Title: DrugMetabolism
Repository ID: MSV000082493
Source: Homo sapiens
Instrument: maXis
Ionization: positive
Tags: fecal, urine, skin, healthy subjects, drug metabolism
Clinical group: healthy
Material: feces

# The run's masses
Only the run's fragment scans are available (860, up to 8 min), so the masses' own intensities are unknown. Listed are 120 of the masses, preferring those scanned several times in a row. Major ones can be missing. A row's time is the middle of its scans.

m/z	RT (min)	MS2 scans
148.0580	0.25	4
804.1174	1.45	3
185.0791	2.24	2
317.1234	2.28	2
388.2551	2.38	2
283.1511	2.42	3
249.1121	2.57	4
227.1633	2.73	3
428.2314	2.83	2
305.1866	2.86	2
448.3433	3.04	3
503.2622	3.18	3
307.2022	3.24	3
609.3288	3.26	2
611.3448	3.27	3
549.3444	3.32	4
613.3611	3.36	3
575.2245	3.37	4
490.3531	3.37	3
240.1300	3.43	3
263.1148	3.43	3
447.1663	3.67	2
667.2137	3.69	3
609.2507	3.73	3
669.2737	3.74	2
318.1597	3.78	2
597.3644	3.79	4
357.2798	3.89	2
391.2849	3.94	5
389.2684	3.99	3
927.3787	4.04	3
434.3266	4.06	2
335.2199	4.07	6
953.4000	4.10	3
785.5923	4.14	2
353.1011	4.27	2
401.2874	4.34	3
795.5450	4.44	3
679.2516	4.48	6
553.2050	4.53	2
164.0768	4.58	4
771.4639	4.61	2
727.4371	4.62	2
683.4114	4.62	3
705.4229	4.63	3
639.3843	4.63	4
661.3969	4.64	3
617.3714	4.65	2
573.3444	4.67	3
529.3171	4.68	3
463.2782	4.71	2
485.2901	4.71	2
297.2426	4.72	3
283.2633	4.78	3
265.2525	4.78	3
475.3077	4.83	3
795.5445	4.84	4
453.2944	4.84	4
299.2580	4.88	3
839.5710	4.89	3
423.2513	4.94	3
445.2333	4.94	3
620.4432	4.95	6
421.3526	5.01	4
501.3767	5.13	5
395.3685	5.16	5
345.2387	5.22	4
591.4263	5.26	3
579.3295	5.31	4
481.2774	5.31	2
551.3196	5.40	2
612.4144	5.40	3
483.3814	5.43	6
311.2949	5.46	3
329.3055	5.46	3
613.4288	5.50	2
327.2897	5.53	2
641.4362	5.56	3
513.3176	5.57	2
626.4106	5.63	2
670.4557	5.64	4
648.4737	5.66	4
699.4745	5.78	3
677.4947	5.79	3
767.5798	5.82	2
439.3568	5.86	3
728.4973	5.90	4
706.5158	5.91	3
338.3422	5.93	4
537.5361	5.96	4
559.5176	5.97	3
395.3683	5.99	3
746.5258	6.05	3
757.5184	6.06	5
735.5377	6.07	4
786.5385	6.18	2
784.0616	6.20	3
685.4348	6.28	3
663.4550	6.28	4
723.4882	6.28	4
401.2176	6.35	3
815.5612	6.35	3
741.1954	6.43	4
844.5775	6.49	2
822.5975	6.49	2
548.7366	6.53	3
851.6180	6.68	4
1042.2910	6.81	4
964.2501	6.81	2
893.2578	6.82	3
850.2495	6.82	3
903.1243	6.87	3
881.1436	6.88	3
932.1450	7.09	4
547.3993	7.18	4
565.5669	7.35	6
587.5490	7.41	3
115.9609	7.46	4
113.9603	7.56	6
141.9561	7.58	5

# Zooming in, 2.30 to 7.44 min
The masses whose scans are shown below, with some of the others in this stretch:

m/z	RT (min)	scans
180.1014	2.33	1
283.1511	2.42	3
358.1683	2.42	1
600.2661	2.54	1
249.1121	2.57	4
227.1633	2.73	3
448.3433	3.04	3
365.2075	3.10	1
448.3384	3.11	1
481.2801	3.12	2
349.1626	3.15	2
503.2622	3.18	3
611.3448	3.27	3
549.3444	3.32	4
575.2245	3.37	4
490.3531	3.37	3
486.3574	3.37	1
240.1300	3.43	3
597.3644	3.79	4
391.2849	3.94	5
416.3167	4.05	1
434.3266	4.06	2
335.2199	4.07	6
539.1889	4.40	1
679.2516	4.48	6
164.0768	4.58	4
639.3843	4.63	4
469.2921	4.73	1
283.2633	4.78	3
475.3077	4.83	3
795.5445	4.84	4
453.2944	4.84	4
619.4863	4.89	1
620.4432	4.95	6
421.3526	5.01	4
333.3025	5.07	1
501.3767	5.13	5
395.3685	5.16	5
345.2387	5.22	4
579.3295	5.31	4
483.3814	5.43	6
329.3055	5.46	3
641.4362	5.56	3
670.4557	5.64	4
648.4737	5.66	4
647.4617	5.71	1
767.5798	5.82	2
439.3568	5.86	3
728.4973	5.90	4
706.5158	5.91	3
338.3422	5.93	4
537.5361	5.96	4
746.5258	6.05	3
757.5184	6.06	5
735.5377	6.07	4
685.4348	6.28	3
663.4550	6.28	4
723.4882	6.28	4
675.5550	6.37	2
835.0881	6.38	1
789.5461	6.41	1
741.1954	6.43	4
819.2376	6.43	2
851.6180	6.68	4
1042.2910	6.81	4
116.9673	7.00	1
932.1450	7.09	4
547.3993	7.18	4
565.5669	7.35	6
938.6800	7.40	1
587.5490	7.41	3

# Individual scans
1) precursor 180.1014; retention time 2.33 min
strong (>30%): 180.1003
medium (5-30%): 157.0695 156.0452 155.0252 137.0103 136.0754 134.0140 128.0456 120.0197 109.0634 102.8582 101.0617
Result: Best ion formula, uncertain: C10H14NO2+. This scan alone may not settle the call.

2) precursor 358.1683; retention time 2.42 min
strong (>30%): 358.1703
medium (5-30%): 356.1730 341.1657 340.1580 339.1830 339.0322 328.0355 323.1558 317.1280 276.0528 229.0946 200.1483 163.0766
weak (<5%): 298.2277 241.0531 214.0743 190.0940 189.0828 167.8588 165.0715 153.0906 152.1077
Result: Losses from the precursor: H2O to 340.1580. By mass alone: 152.1077 C9H14NO+. Formula: undetermined. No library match.

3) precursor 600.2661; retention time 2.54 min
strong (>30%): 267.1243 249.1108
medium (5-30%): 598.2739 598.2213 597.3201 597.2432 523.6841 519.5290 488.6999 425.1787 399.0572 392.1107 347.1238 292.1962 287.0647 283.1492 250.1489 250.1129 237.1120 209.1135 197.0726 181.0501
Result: Best ion formula, uncertain: C28H42NO13+.
Peaks: m/z 425.1787 C21H29O9+; m/z 399.0572 C16H15O12+; m/z 283.1492 C22H19+; m/z 249.1108 C14H17O4+; m/z 237.1120 C13H17O4+; m/z 181.0501 C9H9O4+

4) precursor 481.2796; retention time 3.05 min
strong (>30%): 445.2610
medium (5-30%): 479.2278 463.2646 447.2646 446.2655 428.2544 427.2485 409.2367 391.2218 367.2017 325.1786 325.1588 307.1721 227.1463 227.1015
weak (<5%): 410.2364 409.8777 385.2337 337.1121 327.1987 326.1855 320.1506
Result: Best ion formula, uncertain: C26H41O8+.
Peaks: m/z 463.2646 C26H39O7+; m/z 445.2610 C26H37O6+; m/z 427.2485 C26H35O5+; m/z 409.2367 C26H33O4+; m/z 391.2218 C26H31O3+; m/z 385.2337 C24H33O4+; m/z 327.1987 C14H31O8+; m/z 307.1721 C14H27O7+

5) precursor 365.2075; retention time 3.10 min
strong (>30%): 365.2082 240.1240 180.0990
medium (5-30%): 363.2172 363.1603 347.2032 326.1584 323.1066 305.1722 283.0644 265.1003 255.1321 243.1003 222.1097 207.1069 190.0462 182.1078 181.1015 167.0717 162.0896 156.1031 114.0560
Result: By mass alone: 114.0560 C5H8NO2+. Ranked ion formulas (unconfirmed): C19H29N2O5+ 0.16. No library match.

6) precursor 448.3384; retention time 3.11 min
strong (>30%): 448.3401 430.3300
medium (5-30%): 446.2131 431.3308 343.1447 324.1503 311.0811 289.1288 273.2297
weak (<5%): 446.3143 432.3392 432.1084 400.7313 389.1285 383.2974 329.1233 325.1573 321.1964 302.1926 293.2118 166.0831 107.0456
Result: Best ion formula, uncertain: C27H46NO4+.
Peaks: m/z 448.3401 C27H46NO4+ precursor; m/z 430.3300 C27H44NO3+

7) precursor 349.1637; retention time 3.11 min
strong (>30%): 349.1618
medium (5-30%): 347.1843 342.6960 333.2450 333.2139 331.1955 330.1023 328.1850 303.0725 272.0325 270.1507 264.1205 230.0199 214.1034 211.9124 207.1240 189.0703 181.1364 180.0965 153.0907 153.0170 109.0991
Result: Best ion formula, uncertain: C19H25O6+. The call may need more than this one scan.

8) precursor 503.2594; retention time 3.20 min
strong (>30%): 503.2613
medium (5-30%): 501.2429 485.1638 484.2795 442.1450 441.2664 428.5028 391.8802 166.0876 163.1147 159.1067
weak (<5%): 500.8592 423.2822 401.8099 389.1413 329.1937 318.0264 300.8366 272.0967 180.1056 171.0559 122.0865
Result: Best ion formula, uncertain: C26H40NaO8+. Another ion of the same compound would help confirm this.

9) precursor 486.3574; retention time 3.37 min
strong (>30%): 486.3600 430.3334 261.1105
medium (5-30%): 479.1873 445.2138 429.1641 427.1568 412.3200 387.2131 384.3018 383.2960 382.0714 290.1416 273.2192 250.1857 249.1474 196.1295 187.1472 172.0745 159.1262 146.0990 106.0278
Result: Ranked ion formulas (unconfirmed): C30H48NO4+ 0.25. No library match.

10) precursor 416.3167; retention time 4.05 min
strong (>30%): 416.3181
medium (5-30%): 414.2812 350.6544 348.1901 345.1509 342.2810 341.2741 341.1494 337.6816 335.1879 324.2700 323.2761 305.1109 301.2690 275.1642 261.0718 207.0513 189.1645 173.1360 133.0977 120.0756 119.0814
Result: Best ion formula, uncertain: C26H42NO3+. This scan alone may not settle the call.

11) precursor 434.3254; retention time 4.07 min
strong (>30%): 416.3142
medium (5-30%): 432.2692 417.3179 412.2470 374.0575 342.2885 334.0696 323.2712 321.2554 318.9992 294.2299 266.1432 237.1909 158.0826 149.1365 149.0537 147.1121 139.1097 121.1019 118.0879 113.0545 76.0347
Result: [M+H]+ of C26H43NO4; a weak lead is Glycolithocholic acid, CC(CCC(=O)NCC(=O)O)C1CCC2C3CCC4CC(O)CCC4(C)C3CCC12C or something close to it.

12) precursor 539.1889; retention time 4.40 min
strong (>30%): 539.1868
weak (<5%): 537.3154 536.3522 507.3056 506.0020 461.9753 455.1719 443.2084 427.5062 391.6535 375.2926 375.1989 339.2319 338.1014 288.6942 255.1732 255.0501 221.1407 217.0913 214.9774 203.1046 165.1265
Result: Best ion formula, uncertain: C27H32NaO10+. Another ion of the same compound would help confirm this.

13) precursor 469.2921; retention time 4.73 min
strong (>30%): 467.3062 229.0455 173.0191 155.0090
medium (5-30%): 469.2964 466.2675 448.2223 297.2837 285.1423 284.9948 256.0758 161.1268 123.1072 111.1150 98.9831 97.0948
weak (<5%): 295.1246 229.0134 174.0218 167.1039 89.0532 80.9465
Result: Best ion formula, uncertain: C22H46O8P+.
Peaks: m/z 285.1423 C11H26O6P+; m/z 229.0455 C6H14O7P+; m/z 173.0191 C3H10O6P+; m/z 155.0090 C3H8O5P+; m/z 111.1150 C8H15+; m/z 98.9831 H4O4P+

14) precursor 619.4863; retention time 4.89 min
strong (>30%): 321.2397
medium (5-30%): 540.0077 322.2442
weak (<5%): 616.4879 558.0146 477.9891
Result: Best ion formula, uncertain: C36H68NaO6+.

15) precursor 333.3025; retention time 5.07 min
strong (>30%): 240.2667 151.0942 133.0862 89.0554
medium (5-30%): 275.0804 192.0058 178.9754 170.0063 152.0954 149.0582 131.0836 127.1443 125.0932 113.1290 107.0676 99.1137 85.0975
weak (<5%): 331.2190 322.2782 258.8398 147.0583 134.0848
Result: Best ion formula, uncertain: C19H41O4+. This scan alone may not settle the call.

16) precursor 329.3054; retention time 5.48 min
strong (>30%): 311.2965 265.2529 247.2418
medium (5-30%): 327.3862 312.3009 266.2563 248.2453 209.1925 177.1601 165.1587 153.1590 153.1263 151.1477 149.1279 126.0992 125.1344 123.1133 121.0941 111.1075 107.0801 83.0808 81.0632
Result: Best ion formula, uncertain: C20H41O3+. Another ion of the same compound would help confirm this.

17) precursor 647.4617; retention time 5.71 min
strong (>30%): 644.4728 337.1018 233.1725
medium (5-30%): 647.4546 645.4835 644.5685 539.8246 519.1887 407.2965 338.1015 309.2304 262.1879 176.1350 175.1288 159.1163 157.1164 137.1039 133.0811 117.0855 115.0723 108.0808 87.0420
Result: By mass alone: 159.1163 C12H15+, 108.0808 C7H10N+, 87.0420 C4H7O2+. Formula: undetermined. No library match.

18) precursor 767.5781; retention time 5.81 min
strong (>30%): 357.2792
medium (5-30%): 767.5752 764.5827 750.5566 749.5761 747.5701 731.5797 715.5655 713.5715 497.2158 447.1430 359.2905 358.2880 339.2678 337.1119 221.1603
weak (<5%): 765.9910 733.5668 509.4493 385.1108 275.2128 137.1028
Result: C48H79O7+; most likely C48H78O7 as [M+H]+. No structure assigned.
Peaks: m/z 767.5752 C48H79O7+ precursor; m/z 749.5761 C48H77O6+; m/z 713.5715 C45H77O6+; m/z 509.4493 C32H61O4+; m/z 357.2792 C24H37O2+; m/z 339.2678 C24H35O+
Ranked candidates for C48H78O7 [M+H]+: CC(CCC(=O)OC1CCC2(C)C(C1)CC(O)C1C2CCC2(C)C(C(C)CCC(=O)O)CCC12)C1CCC2C3C(O)CC4CC(O)CCC4(C)C3CCC12C, p=15%; CC(CCC(=O)OC1CCC2(C)C(CCC3C2CC(O)C2(C)C(C(C)CCC(=O)O)CCC32)C1)C1CCC2C3CCC4CC(O)CCC4(C)C3CC(O)C12C, p=9%; CC(CCC(=O)O)C1CCC2C3C(O)CC4CC(OC(=O)CCC(C)C5CCC6C7CCC8CC(O)CCC8(C)C7CC(O)C56C)CCC4(C)C3CCC12C, p=5%; CC(CCC(=O)OC1CCC2(C)C(CCC3C2CC(O)C2(C)C(C(C)CCC(=O)O)CCC32)C1)C1CCC2C3C(O)CC4CC(O)CCC4(C)C3CCC12C, p=4%; none of these, p=67%

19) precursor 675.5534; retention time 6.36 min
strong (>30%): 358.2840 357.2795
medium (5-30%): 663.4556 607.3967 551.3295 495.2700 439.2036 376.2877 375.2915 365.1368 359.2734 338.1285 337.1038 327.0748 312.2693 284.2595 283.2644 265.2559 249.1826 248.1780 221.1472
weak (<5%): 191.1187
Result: Best ion formula, uncertain: C42H75O6+.
Peaks: m/z 375.2915 C24H39O3+; m/z 359.2734 C27H35+; m/z 357.2795 C24H37O2+; m/z 283.2644 C18H35O2+; m/z 249.1826 C16H25O2+

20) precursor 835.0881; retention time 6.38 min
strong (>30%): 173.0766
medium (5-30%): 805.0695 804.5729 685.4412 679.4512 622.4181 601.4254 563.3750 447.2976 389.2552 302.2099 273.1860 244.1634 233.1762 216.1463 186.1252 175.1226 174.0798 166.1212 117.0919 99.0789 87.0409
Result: Losses from the precursor: CH2O to 805.0695. By mass alone: 117.0919 C6H13O2+. Formula: undetermined. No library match.

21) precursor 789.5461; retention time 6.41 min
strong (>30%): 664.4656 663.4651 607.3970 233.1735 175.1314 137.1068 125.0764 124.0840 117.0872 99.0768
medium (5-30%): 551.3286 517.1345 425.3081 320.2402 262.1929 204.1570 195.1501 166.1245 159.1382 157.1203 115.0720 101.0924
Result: Best ion formula, uncertain: C46H78O8P+. Another ion of the same compound would help confirm this. Much of the strong signal is not assigned to this ion.

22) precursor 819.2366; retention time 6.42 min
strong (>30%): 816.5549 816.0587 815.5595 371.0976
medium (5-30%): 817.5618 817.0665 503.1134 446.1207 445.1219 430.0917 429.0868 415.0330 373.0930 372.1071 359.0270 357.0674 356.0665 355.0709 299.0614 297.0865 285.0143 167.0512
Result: Likely siloxane background ion. This scan alone may not settle the call.

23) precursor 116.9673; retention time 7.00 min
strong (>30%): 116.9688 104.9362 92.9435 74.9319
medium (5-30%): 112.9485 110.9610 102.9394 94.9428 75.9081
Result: Likely inorganic or metal-containing ion.

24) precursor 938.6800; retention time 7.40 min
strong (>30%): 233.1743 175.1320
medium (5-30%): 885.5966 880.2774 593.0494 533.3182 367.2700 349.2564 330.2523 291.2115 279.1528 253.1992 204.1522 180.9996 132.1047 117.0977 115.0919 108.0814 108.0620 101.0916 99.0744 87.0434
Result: By mass alone: 108.0814 C7H10N+, 87.0434 C4H7O2+. Formula: undetermined. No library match.

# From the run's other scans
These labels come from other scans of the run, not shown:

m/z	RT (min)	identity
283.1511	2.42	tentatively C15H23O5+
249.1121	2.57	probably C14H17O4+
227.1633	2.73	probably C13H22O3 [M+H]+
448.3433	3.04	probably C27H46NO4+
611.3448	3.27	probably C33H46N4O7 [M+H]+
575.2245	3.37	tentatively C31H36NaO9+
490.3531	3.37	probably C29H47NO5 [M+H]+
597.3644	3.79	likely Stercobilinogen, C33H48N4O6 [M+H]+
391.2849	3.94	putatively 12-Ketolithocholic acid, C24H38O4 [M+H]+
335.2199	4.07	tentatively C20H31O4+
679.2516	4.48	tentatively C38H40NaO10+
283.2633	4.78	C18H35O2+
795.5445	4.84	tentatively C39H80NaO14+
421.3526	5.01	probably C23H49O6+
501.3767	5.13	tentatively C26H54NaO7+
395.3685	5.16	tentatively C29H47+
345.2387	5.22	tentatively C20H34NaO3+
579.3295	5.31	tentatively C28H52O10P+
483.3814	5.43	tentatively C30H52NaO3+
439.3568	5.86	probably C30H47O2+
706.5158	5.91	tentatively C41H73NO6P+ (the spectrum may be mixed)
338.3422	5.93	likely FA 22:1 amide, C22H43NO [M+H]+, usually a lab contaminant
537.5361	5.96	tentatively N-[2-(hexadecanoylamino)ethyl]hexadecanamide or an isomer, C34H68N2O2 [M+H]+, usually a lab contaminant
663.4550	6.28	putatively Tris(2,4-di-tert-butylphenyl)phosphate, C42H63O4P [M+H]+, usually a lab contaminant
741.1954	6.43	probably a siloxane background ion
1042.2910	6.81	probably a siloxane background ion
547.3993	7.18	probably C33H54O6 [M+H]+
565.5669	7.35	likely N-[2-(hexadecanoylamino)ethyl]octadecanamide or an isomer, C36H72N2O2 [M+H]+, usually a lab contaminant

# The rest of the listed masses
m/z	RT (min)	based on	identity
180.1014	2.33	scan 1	tentatively C10H14NO2+
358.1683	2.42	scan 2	unknown
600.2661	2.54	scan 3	tentatively C28H42NO13+
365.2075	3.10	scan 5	unknown
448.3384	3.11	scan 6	tentatively C27H46NO4+
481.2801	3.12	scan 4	tentatively C26H41O8+
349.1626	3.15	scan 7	tentatively C19H25O6+
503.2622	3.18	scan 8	tentatively C26H40NaO8+
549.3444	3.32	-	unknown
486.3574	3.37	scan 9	unknown
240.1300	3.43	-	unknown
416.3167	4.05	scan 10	tentatively C26H42NO3+
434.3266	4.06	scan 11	tentatively Glycolithocholic acid or an isomer, C26H43NO4 [M+H]+
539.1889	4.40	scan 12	tentatively C27H32NaO10+
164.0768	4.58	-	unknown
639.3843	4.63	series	likely a PEG-type polymer or detergent, in a series 44.026 Da apart in neutral mass
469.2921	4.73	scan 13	tentatively C22H46O8P+
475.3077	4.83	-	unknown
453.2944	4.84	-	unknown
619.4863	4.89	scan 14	tentatively C36H68NaO6+
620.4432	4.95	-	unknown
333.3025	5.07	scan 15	tentatively C19H41O4+
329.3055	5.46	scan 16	tentatively C20H41O3+
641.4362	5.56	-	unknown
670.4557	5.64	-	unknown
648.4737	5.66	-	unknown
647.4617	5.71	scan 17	unknown
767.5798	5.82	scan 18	probably C48H78O7 [M+H]+
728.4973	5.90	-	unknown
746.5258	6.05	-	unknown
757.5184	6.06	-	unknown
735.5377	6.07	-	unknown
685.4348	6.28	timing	probably [M+Na]+ of the molecule that gives 663.4550 (putatively Tris(2,4-di-tert-butylphenyl)phosphate), usually a lab contaminant
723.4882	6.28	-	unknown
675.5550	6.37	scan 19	tentatively C42H75O6+
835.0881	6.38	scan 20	unknown
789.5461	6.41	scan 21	tentatively C46H78O8P+ (the spectrum may be mixed)
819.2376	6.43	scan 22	probably a siloxane background ion
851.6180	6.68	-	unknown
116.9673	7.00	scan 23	probably an inorganic or metal-containing ion
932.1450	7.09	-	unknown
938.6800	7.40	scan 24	unknown
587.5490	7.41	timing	probably [M+Na]+ of the molecule that gives 565.5669 (likely N-[2-(hexadecanoylamino)ethyl]octadecanamide or an isomer), usually a lab contaminant

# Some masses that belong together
- At 6.28 min, 2 masses probably come from one molecule, putatively Tris(2,4-di-tert-butylphenyl)phosphate (C42H63O4P), usually a lab contaminant: 663.4550 [M+H]+ and 685.4348 [M+Na]+.
- At 7.35 min, 2 masses probably come from one molecule, likely N-[2-(hexadecanoylamino)ethyl]octadecanamide or an isomer (C36H72N2O2), usually a lab contaminant: 565.5669 [M+H]+ and 587.5490 [M+Na]+.